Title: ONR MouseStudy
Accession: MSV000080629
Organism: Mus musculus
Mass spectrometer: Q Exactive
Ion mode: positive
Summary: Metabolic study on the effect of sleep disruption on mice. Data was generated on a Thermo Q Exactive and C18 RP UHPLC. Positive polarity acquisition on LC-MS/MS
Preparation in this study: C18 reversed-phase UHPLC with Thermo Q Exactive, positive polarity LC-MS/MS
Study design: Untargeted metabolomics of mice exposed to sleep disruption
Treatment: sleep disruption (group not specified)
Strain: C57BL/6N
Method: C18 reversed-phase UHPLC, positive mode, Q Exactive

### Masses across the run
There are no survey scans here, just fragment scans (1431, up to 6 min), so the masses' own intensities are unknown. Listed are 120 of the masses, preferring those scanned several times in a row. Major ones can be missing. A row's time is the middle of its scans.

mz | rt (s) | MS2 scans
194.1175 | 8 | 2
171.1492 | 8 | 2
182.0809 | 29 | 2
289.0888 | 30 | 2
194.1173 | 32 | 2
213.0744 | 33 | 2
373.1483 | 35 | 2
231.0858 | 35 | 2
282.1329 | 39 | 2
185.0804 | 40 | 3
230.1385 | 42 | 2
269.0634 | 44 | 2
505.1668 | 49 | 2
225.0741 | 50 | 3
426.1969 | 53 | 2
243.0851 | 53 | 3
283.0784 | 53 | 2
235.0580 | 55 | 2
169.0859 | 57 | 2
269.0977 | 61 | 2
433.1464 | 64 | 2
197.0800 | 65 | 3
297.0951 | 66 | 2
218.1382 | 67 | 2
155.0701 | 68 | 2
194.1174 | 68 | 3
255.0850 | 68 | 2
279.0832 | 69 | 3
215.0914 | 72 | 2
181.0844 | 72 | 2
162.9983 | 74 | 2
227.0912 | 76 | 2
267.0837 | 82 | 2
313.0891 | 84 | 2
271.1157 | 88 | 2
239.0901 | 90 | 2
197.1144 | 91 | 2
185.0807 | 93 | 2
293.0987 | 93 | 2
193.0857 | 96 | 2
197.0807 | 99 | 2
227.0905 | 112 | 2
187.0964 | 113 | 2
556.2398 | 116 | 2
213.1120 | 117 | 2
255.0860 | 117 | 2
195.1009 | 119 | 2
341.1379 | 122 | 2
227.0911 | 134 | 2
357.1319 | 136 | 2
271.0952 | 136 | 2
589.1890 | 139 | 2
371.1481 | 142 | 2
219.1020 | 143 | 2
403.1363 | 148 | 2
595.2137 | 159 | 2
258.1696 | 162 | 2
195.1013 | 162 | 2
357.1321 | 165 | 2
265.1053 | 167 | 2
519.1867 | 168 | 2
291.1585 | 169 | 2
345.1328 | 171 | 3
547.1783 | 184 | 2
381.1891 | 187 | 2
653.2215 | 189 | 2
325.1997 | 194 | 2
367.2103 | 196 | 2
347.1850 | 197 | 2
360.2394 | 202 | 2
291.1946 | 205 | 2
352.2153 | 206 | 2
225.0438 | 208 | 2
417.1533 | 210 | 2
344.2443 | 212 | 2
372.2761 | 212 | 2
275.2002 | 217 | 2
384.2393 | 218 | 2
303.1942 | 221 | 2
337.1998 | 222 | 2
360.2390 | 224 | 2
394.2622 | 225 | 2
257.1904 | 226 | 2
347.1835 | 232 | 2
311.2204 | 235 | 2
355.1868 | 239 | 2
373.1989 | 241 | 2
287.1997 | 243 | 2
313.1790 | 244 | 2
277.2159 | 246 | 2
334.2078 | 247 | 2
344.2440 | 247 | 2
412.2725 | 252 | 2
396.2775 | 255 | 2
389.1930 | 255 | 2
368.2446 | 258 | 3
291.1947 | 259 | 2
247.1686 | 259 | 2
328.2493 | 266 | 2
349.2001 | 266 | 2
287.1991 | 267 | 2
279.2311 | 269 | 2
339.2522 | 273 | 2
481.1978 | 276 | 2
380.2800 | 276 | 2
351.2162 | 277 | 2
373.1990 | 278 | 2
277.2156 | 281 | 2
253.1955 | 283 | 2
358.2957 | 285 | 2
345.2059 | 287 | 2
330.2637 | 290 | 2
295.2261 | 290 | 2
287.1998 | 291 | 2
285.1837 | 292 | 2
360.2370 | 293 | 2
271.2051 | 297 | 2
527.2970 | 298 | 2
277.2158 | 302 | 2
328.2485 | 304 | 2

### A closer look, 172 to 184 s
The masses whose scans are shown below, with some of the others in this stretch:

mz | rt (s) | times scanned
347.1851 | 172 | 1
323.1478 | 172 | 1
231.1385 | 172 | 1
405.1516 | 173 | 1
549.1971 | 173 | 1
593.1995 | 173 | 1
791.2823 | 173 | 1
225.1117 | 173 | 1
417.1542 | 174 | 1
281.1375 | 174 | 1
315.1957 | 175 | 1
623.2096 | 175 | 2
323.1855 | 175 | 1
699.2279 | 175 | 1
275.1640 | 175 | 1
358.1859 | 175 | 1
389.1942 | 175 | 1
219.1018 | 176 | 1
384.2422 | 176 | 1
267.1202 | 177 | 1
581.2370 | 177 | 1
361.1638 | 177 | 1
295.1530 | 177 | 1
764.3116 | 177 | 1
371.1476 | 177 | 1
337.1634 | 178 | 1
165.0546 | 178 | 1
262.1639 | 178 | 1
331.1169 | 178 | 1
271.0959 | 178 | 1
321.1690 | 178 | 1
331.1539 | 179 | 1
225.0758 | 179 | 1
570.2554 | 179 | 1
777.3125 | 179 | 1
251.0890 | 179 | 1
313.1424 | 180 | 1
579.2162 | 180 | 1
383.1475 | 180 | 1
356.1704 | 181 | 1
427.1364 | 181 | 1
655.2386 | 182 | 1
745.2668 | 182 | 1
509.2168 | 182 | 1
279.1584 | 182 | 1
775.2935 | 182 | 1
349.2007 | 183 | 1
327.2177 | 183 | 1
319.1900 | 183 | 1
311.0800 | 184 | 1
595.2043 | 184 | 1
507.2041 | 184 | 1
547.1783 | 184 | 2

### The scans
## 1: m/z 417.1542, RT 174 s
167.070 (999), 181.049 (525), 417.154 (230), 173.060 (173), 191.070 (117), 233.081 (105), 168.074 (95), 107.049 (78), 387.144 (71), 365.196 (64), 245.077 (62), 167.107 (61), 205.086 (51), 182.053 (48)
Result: Tentatively Ciwujiatone, COc1cc(C(=O)C2COC(c3cc(OC)c(O)c(OC)c3)C2CO)cc(OC)c1O (C22H26O9, [M+H-H2O]+). Class: Furanoid lignans.
Chance of each structure for C22H26O9 [M+H-H2O]+:
- Ciwujiatone, COc1cc(C(=O)C2COC(c3cc(OC)c(O)c(OC)c3)C2CO)cc(OC)c1O 0.56
- COc1cc(C2OCC3C2COC3(O)c2cc(OC)c(O)c(OC)c2)cc(OC)c1O (in silico) 0.03
- something else 0.41
Annotated peaks:
- 107.049 = C7H7O+
- 167.070 = C9H11O3+
- 167.107 = C10H15O2+
- 173.060 = C11H9O2+
- 181.049 = C9H9O4+
- 191.070 = C11H11O3+
- 205.086 = C12H13O3+
- 233.081 = C13H13O4+ loss of C9H12O4
- 387.144 = C21H23O7+ loss of CH2O
- 417.154 = C22H25O8+ (precursor)

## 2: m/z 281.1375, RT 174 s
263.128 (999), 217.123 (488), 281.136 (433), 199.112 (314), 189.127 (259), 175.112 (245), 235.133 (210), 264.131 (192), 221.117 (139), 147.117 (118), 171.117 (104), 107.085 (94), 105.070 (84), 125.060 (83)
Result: Ion C15H21O5+, likely [M+H]+ of C15H20O5; structure open.
Annotated peaks:
- 105.070 = C8H9+ loss of C7H12O5
- 107.085 = C8H11+ loss of C7H10O5
- 125.060 = C7H9O2+ loss of C8H12O3
- 147.117 = C11H15+ loss of C4H6O5
- 171.117 = C13H15+ loss of C2H6O5
- 175.112 = C12H15O+ loss of C3H6O4
- 189.127 = C13H17O+ loss of C2H4O4
- 199.112 = C14H15O+
- 217.123 = C14H17O2+ loss of CH2O2 + H2O
- 221.117 = C13H17O3+ loss of C2H4O2
- 235.133 = C14H19O3+ loss of CH2O2
- 263.128 = C15H19O4+ loss of H2O
- 281.136 = C15H21O5+ (precursor)

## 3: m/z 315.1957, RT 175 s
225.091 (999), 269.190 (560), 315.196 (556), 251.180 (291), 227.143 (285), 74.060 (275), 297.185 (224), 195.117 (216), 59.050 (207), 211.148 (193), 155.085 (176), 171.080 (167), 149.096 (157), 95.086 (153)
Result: The ion is C20H27O3+. Class: Prenol lipids.
Chance of each structure:
- CC(C)(O)c1ccc2c(c1)C(O)CC1C(C)(C(=O)O)CCCC21C as [M+H-H2O]+ 0.15
- CC(C)c1ccc2c(c1)C(=O)CC1C(C)(C(=O)O)CCCC21C as [M+H]+ 0.10
- something else 0.75
Annotated peaks:
- 59.050 = C3H7O+
- 95.086 = C7H11+
- 149.096 = C10H13O+ loss of C10H14O2
- 155.085 = C12H11+ loss of C8H16O3
- 171.080 = C12H11O+ loss of C8H16O2
- 195.117 = C15H15+ loss of C5H12O3
- 211.148 = C16H19+ loss of C4H8O3
- 227.143 = C16H19O+ loss of C4H8O2
- 251.180 = C19H23+ loss of CH2O2 + H2O
- 269.190 = C19H25O+ loss of CH2O2
- 297.185 = C20H25O2+ loss of H2O
- 315.196 = C20H27O3+ (precursor)

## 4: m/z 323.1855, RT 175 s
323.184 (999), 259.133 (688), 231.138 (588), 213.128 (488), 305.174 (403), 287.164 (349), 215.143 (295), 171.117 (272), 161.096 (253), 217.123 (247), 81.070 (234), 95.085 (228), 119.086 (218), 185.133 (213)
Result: Ion C18H27O5+, likely [M+H]+ of C18H26O5; structure open.
Annotated peaks:
- 81.070 = C6H9+
- 95.085 = C7H11+
- 119.086 = C9H11+
- 161.096 = C11H13O+ loss of C7H14O4
- 171.117 = C13H15+ loss of C5H12O5
- 185.133 = C14H17+ loss of C4H10O5
- 213.128 = C15H17O+
- 215.143 = C15H19O+ loss of C3H8O4
- 217.123 = C14H17O2+ loss of C4H10O3
- 231.138 = C15H19O2+ loss of C3H8O3
- 259.133 = C16H19O3+
- 287.164 = C18H23O3+ loss of 2 H2O
- 305.174 = C18H25O4+ loss of H2O
- 323.184 = C18H27O5+ (precursor)

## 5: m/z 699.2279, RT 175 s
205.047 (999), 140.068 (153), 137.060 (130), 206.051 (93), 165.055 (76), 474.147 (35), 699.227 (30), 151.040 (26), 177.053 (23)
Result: Ion formula probably C33H40NaO15+. Another ion of the same compound would help confirm this.
Annotated peaks:
- 137.060 = C8H9O2+
- 165.055 = C9H9O3+
- 205.047 = C9H10NaO4+
- 699.227 = C33H40NaO15+ (precursor)

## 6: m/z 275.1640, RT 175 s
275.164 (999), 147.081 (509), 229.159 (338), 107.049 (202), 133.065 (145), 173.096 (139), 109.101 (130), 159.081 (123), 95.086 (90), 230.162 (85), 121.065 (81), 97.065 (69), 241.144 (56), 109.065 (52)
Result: The ion is C17H23O3+.
Annotated peaks:
- 95.086 = C7H11+ loss of C10H12O3
- 97.065 = C6H9O+ loss of C11H14O2
- 107.049 = C7H7O+ loss of C10H16O2
- 109.065 = C7H9O+ loss of C10H14O2
- 109.101 = C8H13+ loss of C9H10O3
- 121.065 = C8H9O+ loss of C9H14O2
- 133.065 = C9H9O+ loss of C8H14O2
- 147.081 = C10H11O+ loss of C7H12O2
- 159.081 = C11H11O+ loss of C6H12O2
- 173.096 = C12H13O+ loss of C5H10O2
- 229.159 = C16H21O+ loss of CH2O2
- 275.164 = C17H23O3+ (precursor)

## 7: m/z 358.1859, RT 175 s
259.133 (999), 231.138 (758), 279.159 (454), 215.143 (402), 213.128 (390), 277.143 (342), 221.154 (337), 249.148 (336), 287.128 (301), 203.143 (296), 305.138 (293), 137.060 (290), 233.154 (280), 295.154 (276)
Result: Ion C17H28NO7+, likely [M+NH4]+ of C17H24O7; structure open.
Annotated peaks:
- 137.060 = C8H9O2+
- 203.143 = C14H19O+ loss of C3H9NO6
- 213.128 = C15H17O+
- 215.143 = C15H19O+
- 221.154 = C14H21O2+ loss of C3H7NO5
- 231.138 = C15H19O2+
- 233.154 = C15H21O2+ loss of C2H7NO5
- 249.148 = C15H21O3+ loss of C2H7NO4
- 259.133 = C16H19O3+
- 277.143 = C16H21O4+
- 279.159 = C16H23O4+ loss of CH5NO3
- 287.128 = C17H19O4+
- 295.154 = C16H23O5+ loss of CH5NO2
- 305.138 = C17H21O5+ loss of 2 H2O + NH3

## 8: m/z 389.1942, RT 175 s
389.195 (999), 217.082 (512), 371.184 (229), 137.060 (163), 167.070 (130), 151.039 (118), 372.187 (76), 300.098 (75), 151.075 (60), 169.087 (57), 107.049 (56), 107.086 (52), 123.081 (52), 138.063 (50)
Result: Ion formula probably C20H30NaO6+.
Annotated peaks:
- 107.049 = C7H7O+
- 107.086 = C8H11+
- 123.081 = C8H11O+
- 137.060 = C8H9O2+
- 151.039 = C8H7O3+
- 151.075 = C9H11O2+
- 167.070 = C9H11O3+
- 169.087 = C9H13O3+
- 371.184 = C20H28NaO5+ loss of H2O
- 389.195 = C20H30NaO6+ (precursor)

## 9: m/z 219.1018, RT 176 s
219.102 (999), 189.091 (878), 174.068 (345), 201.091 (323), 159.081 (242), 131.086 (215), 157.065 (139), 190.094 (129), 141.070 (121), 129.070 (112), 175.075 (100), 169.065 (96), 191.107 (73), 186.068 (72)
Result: The ion is C13H15O3+.
Annotated peaks:
- 129.070 = C10H9+ loss of C3H6O3
- 131.086 = C10H11+ loss of C3H4O3
- 141.070 = C11H9+ loss of C2H6O3
- 157.065 = C11H9O+ loss of C2H6O2
- 159.081 = C11H11O+ loss of C2H4O2
- 169.065 = C12H9O+
- 174.068 = C11H10O2+•
- 175.075 = C11H11O2+ loss of C2H4O
- 189.091 = C12H13O2+ loss of CH2O
- 191.107 = C12H15O2+ loss of CO
- 201.091 = C13H13O2+ loss of H2O
- 219.102 = C13H15O3+ (precursor)

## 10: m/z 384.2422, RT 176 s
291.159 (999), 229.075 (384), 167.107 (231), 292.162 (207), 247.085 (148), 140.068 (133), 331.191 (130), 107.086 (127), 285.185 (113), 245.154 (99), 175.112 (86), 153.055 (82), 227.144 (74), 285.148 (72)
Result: Fragments with one fitting formula: 153.055 C8H9O3+, 107.086 C8H11+.

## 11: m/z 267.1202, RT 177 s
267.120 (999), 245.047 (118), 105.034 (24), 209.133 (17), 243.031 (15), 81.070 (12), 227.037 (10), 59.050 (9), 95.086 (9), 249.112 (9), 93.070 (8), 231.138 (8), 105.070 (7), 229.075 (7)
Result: Ion formula probably C12H20NaO5+. Another ion of the same compound would help confirm this.

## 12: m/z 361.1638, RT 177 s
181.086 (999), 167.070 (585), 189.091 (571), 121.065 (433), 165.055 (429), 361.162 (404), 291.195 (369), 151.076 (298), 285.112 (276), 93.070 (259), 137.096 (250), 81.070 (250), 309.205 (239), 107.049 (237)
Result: The ion is C20H25O6+.
Annotated peaks:
- 81.070 = C6H9+
- 93.070 = C7H9+
- 107.049 = C7H7O+
- 121.065 = C8H9O+
- 137.096 = C9H13O+
- 151.076 = C9H11O2+
- 165.055 = C9H9O3+ loss of C11H16O3
- 167.070 = C9H11O3+ loss of C11H14O3
- 181.086 = C10H13O3+ loss of C10H12O3
- 189.091 = C12H13O2+ loss of C8H12O4
- 285.112 = C17H17O4+ loss of C3H8O2
- 361.162 = C20H25O6+ (precursor)

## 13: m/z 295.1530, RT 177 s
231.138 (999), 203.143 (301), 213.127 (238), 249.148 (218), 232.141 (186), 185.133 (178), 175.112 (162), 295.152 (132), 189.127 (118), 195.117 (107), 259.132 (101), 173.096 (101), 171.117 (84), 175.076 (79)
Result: Precursor ion composition C16H23O5+; no structure assigned.
Annotated peaks:
- 171.117 = C13H15+ loss of C3H8O5
- 173.096 = C12H13O+ loss of C4H10O4
- 175.076 = C11H11O2+ loss of C5H12O3
- 175.112 = C12H15O+ loss of C4H8O4
- 185.133 = C14H17+ loss of C2H6O5
- 189.127 = C13H17O+ loss of C3H6O4
- 195.117 = C15H15+
- 203.143 = C14H19O+ loss of C2H4O4
- 213.127 = C15H17O+
- 231.138 = C15H19O2+ loss of CH2O2 + H2O
- 249.148 = C15H21O3+ loss of CH2O2
- 259.132 = C16H19O3+ loss of 2 H2O
- 295.152 = C16H23O5+ (precursor)

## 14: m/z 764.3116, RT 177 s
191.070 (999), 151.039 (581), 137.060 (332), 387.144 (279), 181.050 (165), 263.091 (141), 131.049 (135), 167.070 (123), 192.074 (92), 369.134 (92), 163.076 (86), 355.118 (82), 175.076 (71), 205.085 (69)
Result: [M+NH4]+ of C37H46O16; a weak lead is COc1cc(C2OC(c3cc(OC)c(OC(CO)C(O)c4ccc(OC5OC(CO)C(O)C(O)C5O)c(OC)c4)c(OC)c3)C3COCC23)ccc1O or something close to it.
Annotated peaks:
- 131.049 = C9H7O+
- 137.060 = C8H9O2+
- 151.039 = C8H7O3+
- 163.076 = C10H11O2+
- 167.070 = C9H11O3+
- 175.076 = C11H11O2+
- 181.050 = C9H9O4+
- 191.070 = C11H11O3+
- 205.085 = C12H13O3+
- 263.091 = C14H15O5+
- 355.118 = C20H19O6+
- 369.134 = C21H21O6+
- 387.144 = C21H23O7+

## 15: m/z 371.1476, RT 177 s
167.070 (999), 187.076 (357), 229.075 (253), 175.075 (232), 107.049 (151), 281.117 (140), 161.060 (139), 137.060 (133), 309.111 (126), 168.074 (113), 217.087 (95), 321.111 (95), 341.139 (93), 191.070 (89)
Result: Ion formula probably C21H23O6+.
Annotated peaks:
- 107.049 = C7H7O+
- 137.060 = C8H9O2+
- 161.060 = C10H9O2+
- 167.070 = C9H11O3+
- 175.075 = C11H11O2+ loss of C10H12O4
- 187.076 = C12H11O2+ loss of C9H12O4
- 191.070 = C11H11O3+ loss of C10H12O3
- 217.087 = C13H13O3+ loss of C8H10O3
- 281.117 = C18H17O3+ loss of C3H6O3
- 309.111 = C19H17O4+ loss of C2H6O2
- 321.111 = C20H17O4+
- 341.139 = C20H21O5+ loss of CH2O

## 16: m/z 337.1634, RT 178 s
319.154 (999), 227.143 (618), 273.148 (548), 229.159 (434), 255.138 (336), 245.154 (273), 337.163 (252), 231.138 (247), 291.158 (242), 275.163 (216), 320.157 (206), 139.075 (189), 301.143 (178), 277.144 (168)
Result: Ion C18H25O6+, likely [M+H]+ of C18H24O6; structure open.
Annotated peaks:
- 139.075 = C8H11O2+ loss of C10H14O4
- 227.143 = C16H19O+ loss of C2H6O5
- 229.159 = C16H21O+ loss of C2H4O5
- 231.138 = C15H19O2+ loss of C3H6O4
- 245.154 = C16H21O2+ loss of C2H4O4
- 255.138 = C17H19O2+
- 273.148 = C17H21O3+ loss of CH2O2 + H2O
- 275.163 = C17H23O3+ loss of CH2O3
- 277.144 = C16H21O4+ loss of C2H4O2
- 291.158 = C17H23O4+ loss of CH2O2
- 301.143 = C18H21O4+ loss of 2 H2O
- 319.154 = C18H23O5+ loss of H2O
- 337.163 = C18H25O6+ (precursor)

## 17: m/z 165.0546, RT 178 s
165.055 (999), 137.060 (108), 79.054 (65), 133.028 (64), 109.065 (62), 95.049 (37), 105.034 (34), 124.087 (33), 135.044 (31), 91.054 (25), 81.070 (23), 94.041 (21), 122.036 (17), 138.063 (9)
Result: The ion is C9H9O3+. May be an in-source fragment.
Annotated peaks:
- 79.054 = C6H7+ loss of C3H2O3
- 81.070 = C6H9+ loss of C3O3
- 91.054 = C7H7+ loss of C2H2O3
- 94.041 = C6H6O+•
- 95.049 = C6H7O+ loss of C3H2O2
- 105.034 = C7H5O+ loss of C2H4O2
- 109.065 = C7H9O+ loss of C2O2
- 122.036 = C7H6O2+•
- 133.028 = C8H5O2+ loss of CH4O
- 135.044 = C8H7O2+ loss of CH2O
- 137.060 = C8H9O2+ loss of CO
- 165.055 = C9H9O3+ (precursor)

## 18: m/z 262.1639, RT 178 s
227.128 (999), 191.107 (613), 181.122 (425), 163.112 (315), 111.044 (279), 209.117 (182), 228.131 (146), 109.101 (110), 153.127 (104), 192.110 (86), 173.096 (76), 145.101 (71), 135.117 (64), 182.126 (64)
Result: Ion C12H24NO5+, likely [M+NH4]+ of C12H20O5; structure open.
Annotated peaks:
- 109.101 = C8H13+ loss of C4H11NO5
- 111.044 = C6H7O2+
- 135.117 = C10H15+
- 145.101 = C11H13+
- 153.127 = C10H17O+ loss of C2H7NO4
- 163.112 = C11H15O+
- 173.096 = C12H13O+
- 181.122 = C11H17O2+
- 191.107 = C12H15O2+
- 209.117 = C12H17O3+ loss of 2 H2O + NH3
- 227.128 = C12H19O4+ loss of H2O + NH3

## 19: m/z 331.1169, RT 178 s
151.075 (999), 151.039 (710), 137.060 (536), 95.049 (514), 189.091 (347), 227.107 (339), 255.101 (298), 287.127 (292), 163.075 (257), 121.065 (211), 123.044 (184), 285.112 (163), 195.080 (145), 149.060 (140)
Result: Ion C18H19O6+, likely [M+H]+ of C18H18O6; structure open.
Annotated peaks:
- 95.049 = C6H7O+
- 121.065 = C8H9O+
- 123.044 = C7H7O2+
- 137.060 = C8H9O2+ loss of C10H10O4
- 149.060 = C9H9O2+ loss of C9H10O4
- 151.039 = C8H7O3+ loss of C10H12O3
- 151.075 = C9H11O2+ loss of C9H8O4
- 163.075 = C10H11O2+ loss of C8H8O4
- 189.091 = C12H13O2+ loss of C6H6O4
- 195.080 = C14H11O+ loss of C4H8O5
- 227.107 = C15H15O2+ loss of C3H4O4
- 255.101 = C16H15O3+ loss of C2H4O3
- 285.112 = C17H17O4+ loss of CH2O2
- 287.127 = C17H19O4+ loss of CO2

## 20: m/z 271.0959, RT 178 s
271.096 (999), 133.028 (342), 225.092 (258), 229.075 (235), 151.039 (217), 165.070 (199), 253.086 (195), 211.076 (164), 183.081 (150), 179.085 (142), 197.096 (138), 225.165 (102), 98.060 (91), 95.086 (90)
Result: Precursor loses H2O to 253.086, CH2O2 to 225.092, C2H4O2 to 211.076, C2H2O3 to 197.096. Fragments with one fitting formula: 95.086 C7H11+.

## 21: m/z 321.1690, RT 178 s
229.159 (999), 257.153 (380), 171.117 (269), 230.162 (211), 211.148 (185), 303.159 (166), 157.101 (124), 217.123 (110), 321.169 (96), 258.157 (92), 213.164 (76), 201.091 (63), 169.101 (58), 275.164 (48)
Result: The ion is C18H25O5+.
Annotated peaks:
- 157.101 = C12H13+ loss of C6H12O5
- 169.101 = C13H13+ loss of C5H12O5
- 171.117 = C13H15+ loss of C5H10O5
- 201.091 = C13H13O2+ loss of C5H12O3
- 211.148 = C16H19+ loss of C2H6O5
- 213.164 = C16H21+ loss of C2H4O5
- 217.123 = C14H17O2+ loss of C4H8O3
- 229.159 = C16H21O+ loss of C2H4O4
- 257.153 = C17H21O2+ loss of CH2O2 + H2O
- 275.164 = C17H23O3+ loss of CH2O2
- 303.159 = C18H23O4+ loss of H2O
- 321.169 = C18H25O5+ (precursor)

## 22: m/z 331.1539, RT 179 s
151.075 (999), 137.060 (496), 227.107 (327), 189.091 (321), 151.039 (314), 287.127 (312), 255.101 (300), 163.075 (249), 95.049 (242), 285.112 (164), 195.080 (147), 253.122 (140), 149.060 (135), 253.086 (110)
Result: The ion is C19H23O5+.
Annotated peaks:
- 95.049 = C6H7O+
- 137.060 = C8H9O2+ loss of C11H14O3
- 149.060 = C9H9O2+ loss of C10H14O3
- 151.039 = C8H7O3+ loss of C11H16O2
- 151.075 = C9H11O2+ loss of C10H12O3
- 163.075 = C10H11O2+ loss of C9H12O3
- 189.091 = C12H13O2+ loss of C7H10O3
- 195.080 = C14H11O+ loss of C5H12O4
- 227.107 = C15H15O2+ loss of C4H8O3
- 253.086 = C16H13O3+
- 253.122 = C17H17O2+ loss of C2H6O3
- 255.101 = C16H15O3+ loss of C3H8O2
- 285.112 = C17H17O4+ loss of C2H6O
- 287.127 = C17H19O4+ loss of C2H4O

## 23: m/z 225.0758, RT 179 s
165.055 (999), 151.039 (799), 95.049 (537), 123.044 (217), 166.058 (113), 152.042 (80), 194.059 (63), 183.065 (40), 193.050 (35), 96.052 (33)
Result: The ion is C11H13O5+.
Chance of each structure for C11H14O6 [M+H-H2O]+:
- Elenolic acid, COC(=O)C1=COC(C)C(C=O)C1CC(=O)O 0.15
- something else 0.85
Annotated peaks:
- 95.049 = C6H7O+ loss of C5H6O4
- 123.044 = C7H7O2+ loss of C4H6O3
- 151.039 = C8H7O3+ loss of C3H6O2
- 165.055 = C9H9O3+ loss of C2H4O2
- 183.065 = C9H11O4+ loss of C2H2O

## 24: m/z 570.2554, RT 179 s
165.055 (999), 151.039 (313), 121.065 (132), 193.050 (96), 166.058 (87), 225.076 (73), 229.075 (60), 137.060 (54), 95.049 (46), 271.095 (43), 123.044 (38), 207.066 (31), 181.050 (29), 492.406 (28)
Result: Ion C27H40NO12+, likely [M+NH4]+ of C27H36O12; structure open.
Chance of each structure for C27H36O12 [M+NH4]+:
- CC=C1C(OC2CC(CO)C(O)C(O)C2O)OC=C(C(=O)OC)C1CC(=O)OCC(OC)c1ccc(O)cc1 (in silico) 0.09
- CC=C1C(OC2CC(CO)C(O)C(O)C2O)OC=C(C(=O)OC)C1CC(=O)OCCc1ccc(OC)c(O)c1 (in silico) 0.04
- something else 0.87
Annotated peaks:
- 95.049 = C6H7O+
- 121.065 = C8H9O+
- 137.060 = C8H9O2+
- 151.039 = C8H7O3+
- 165.055 = C9H9O3+
- 193.050 = C10H9O4+
- 225.076 = C11H13O5+
- 271.095 = C16H15O4+

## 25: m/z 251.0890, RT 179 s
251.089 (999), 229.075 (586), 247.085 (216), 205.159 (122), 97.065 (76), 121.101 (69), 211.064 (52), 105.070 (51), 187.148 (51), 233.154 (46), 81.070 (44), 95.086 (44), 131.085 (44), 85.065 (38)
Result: Fragments with one fitting formula: 121.101 C9H13+, 105.070 C8H9+, 97.065 C6H9O+, 95.086 C7H11+, 85.065 C5H9O+, 81.070 C6H9+.

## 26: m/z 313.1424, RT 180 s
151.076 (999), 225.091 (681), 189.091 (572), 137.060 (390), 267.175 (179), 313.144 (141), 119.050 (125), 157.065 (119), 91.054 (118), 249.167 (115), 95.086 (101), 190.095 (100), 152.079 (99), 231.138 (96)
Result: Ion formula probably C19H21O4+.
Annotated peaks:
- 91.054 = C7H7+
- 95.086 = C7H11+
- 119.050 = C8H7O+ loss of C11H14O3
- 137.060 = C8H9O2+ loss of C11H12O2
- 151.076 = C9H11O2+ loss of C10H10O2
- 157.065 = C11H9O+ loss of C8H12O3
- 189.091 = C12H13O2+ loss of C7H8O2
- 225.091 = C15H13O2+ loss of C4H8O2
- 231.138 = C15H19O2+ loss of C4H2O2
- 313.144 = C19H21O4+ (precursor)

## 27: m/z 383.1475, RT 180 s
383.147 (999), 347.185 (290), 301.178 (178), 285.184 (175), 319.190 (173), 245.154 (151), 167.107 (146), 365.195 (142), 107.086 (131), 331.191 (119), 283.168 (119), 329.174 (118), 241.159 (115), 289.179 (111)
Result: Ion formula probably C20H24NaO6+. A better scan would help confirm this.
Annotated peaks:
- 107.086 = C8H11+
- 167.107 = C10H15O2+
- 241.159 = C17H21O+ loss of C3H3NaO5
- 245.154 = C16H21O2+ loss of C4H3NaO4
- 383.147 = C20H24NaO6+ (precursor)

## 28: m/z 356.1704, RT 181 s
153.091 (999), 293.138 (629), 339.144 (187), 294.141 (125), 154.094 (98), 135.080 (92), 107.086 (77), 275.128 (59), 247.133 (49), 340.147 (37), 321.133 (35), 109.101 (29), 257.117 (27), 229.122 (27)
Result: Ion C17H26NO7+, likely [M+NH4]+ of C17H22O7; structure open.
Annotated peaks:
- 107.086 = C8H11+
- 135.080 = C9H11O+
- 153.091 = C9H13O2+
- 247.133 = C15H19O3+ loss of C2H7NO4
- 275.128 = C16H19O4+
- 293.138 = C16H21O5+ loss of CH5NO2
- 339.144 = C17H23O7+ loss of NH3

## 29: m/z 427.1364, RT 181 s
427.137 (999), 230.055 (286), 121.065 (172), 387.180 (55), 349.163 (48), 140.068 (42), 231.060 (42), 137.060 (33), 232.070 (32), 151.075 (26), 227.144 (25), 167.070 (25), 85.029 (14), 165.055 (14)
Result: Ion C21H24NaO8+, likely [M+Na]+ of C21H24O8; structure open.
Annotated peaks:
- 85.029 = C4H5O2+
- 121.065 = C8H9O+
- 137.060 = C8H9O2+
- 151.075 = C9H11O2+
- 165.055 = C9H9O3+
- 167.070 = C9H11O3+
- 227.144 = C16H19O+ loss of C5H5NaO7
- 230.055 = C11H11NaO4+•
- 232.070 = C11H13NaO4+•
- 427.137 = C21H24NaO8+ (precursor)

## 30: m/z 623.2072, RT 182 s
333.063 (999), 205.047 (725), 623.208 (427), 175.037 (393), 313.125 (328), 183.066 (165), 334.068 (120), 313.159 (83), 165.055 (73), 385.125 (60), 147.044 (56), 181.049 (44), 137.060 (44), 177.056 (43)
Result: Ion C31H36NaO12+, likely [M+Na]+ of C31H36O12; structure open. A better scan would help confirm this.
Annotated peaks:
- 137.060 = C8H9O2+
- 147.044 = C9H7O2+
- 165.055 = C9H9O3+
- 175.037 = C8H8NaO3+
- 177.056 = C10H9O3+
- 181.049 = C9H9O4+
- 183.066 = C9H11O4+
- 205.047 = C9H10NaO4+
- 313.125 = C13H22NaO7+
- 313.159 = C23H21O+
- 385.125 = C19H22NaO7+
- 623.208 = C31H36NaO12+ (precursor)

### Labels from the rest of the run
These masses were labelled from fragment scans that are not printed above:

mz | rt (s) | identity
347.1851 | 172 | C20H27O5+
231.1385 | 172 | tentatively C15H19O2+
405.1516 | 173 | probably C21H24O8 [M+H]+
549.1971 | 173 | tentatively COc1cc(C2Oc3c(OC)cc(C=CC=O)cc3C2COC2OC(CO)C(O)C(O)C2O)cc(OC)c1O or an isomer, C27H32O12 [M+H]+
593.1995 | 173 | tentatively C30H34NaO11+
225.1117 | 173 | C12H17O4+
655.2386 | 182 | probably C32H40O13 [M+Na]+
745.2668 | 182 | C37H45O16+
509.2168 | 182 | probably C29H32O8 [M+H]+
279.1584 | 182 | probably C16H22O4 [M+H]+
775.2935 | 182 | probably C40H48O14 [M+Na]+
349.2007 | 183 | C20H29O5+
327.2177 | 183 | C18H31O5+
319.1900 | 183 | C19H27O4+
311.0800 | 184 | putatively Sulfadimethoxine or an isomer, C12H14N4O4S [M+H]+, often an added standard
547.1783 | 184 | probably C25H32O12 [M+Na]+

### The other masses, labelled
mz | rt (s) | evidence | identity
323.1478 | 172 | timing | probably [M+H-H2O]+ of the molecule that gives 358.1859 (C17H24O7)
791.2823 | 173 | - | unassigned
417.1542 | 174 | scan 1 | tentatively Ciwujiatone, C22H26O9 [M+H-H2O]+
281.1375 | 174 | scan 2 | probably C15H20O5 [M+H]+
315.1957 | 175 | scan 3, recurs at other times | C20H27O3+ (perhaps background, or a peak's tail)
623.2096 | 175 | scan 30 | probably C31H36O12 [M+Na]+
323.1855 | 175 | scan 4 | probably C18H26O5 [M+H]+
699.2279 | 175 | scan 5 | tentatively C33H40NaO15+
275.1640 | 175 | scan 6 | C17H23O3+
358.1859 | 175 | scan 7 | probably C17H24O7 [M+NH4]+
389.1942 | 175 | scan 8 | tentatively C20H30NaO6+
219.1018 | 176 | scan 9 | C13H15O3+
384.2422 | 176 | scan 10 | unassigned
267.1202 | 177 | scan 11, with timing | probably [M+Na]+ of the molecule that gives 262.1639 (C12H20O5)
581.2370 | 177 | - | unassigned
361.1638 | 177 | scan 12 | C20H25O6+
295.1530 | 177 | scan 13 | C16H23O5+
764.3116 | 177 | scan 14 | tentatively COc1cc(C2OC(c3cc(OC)c(OC(CO)C(O)c4ccc(OC5OC(CO)C(O)C(O)C5O)c(OC)c4)c(OC)c3)C3COCC23)ccc1O or an isomer, C37H46O16 [M+NH4]+
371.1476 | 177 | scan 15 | tentatively C21H23O6+
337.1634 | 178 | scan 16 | probably C18H24O6 [M+H]+
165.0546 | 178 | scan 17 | C9H9O3+
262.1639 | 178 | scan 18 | probably C12H20O5 [M+NH4]+
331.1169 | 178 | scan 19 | probably C18H18O6 [M+H]+
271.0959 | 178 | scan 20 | unassigned
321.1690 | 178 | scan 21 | C18H25O5+
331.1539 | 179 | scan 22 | C19H23O5+
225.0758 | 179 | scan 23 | C11H13O5+
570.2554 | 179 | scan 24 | probably C27H36O12 [M+NH4]+
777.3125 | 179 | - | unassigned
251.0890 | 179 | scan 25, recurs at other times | unassigned (perhaps background, or a peak's tail)
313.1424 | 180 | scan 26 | tentatively C19H21O4+
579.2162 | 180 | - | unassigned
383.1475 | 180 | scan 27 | tentatively C20H24NaO6+
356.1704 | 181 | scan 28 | probably C17H22O7 [M+NH4]+
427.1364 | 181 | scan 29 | probably C21H24O8 [M+Na]+
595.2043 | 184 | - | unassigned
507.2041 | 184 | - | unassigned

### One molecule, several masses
- At 175 s, 2 masses probably come from one molecule, C17H24O7: 358.1859 [M+NH4]+ and 323.1478 [M+H-H2O]+.
- At 178 s, 2 masses probably come from one molecule, C12H20O5: 262.1639 [M+NH4]+ and 267.1202 [M+Na]+.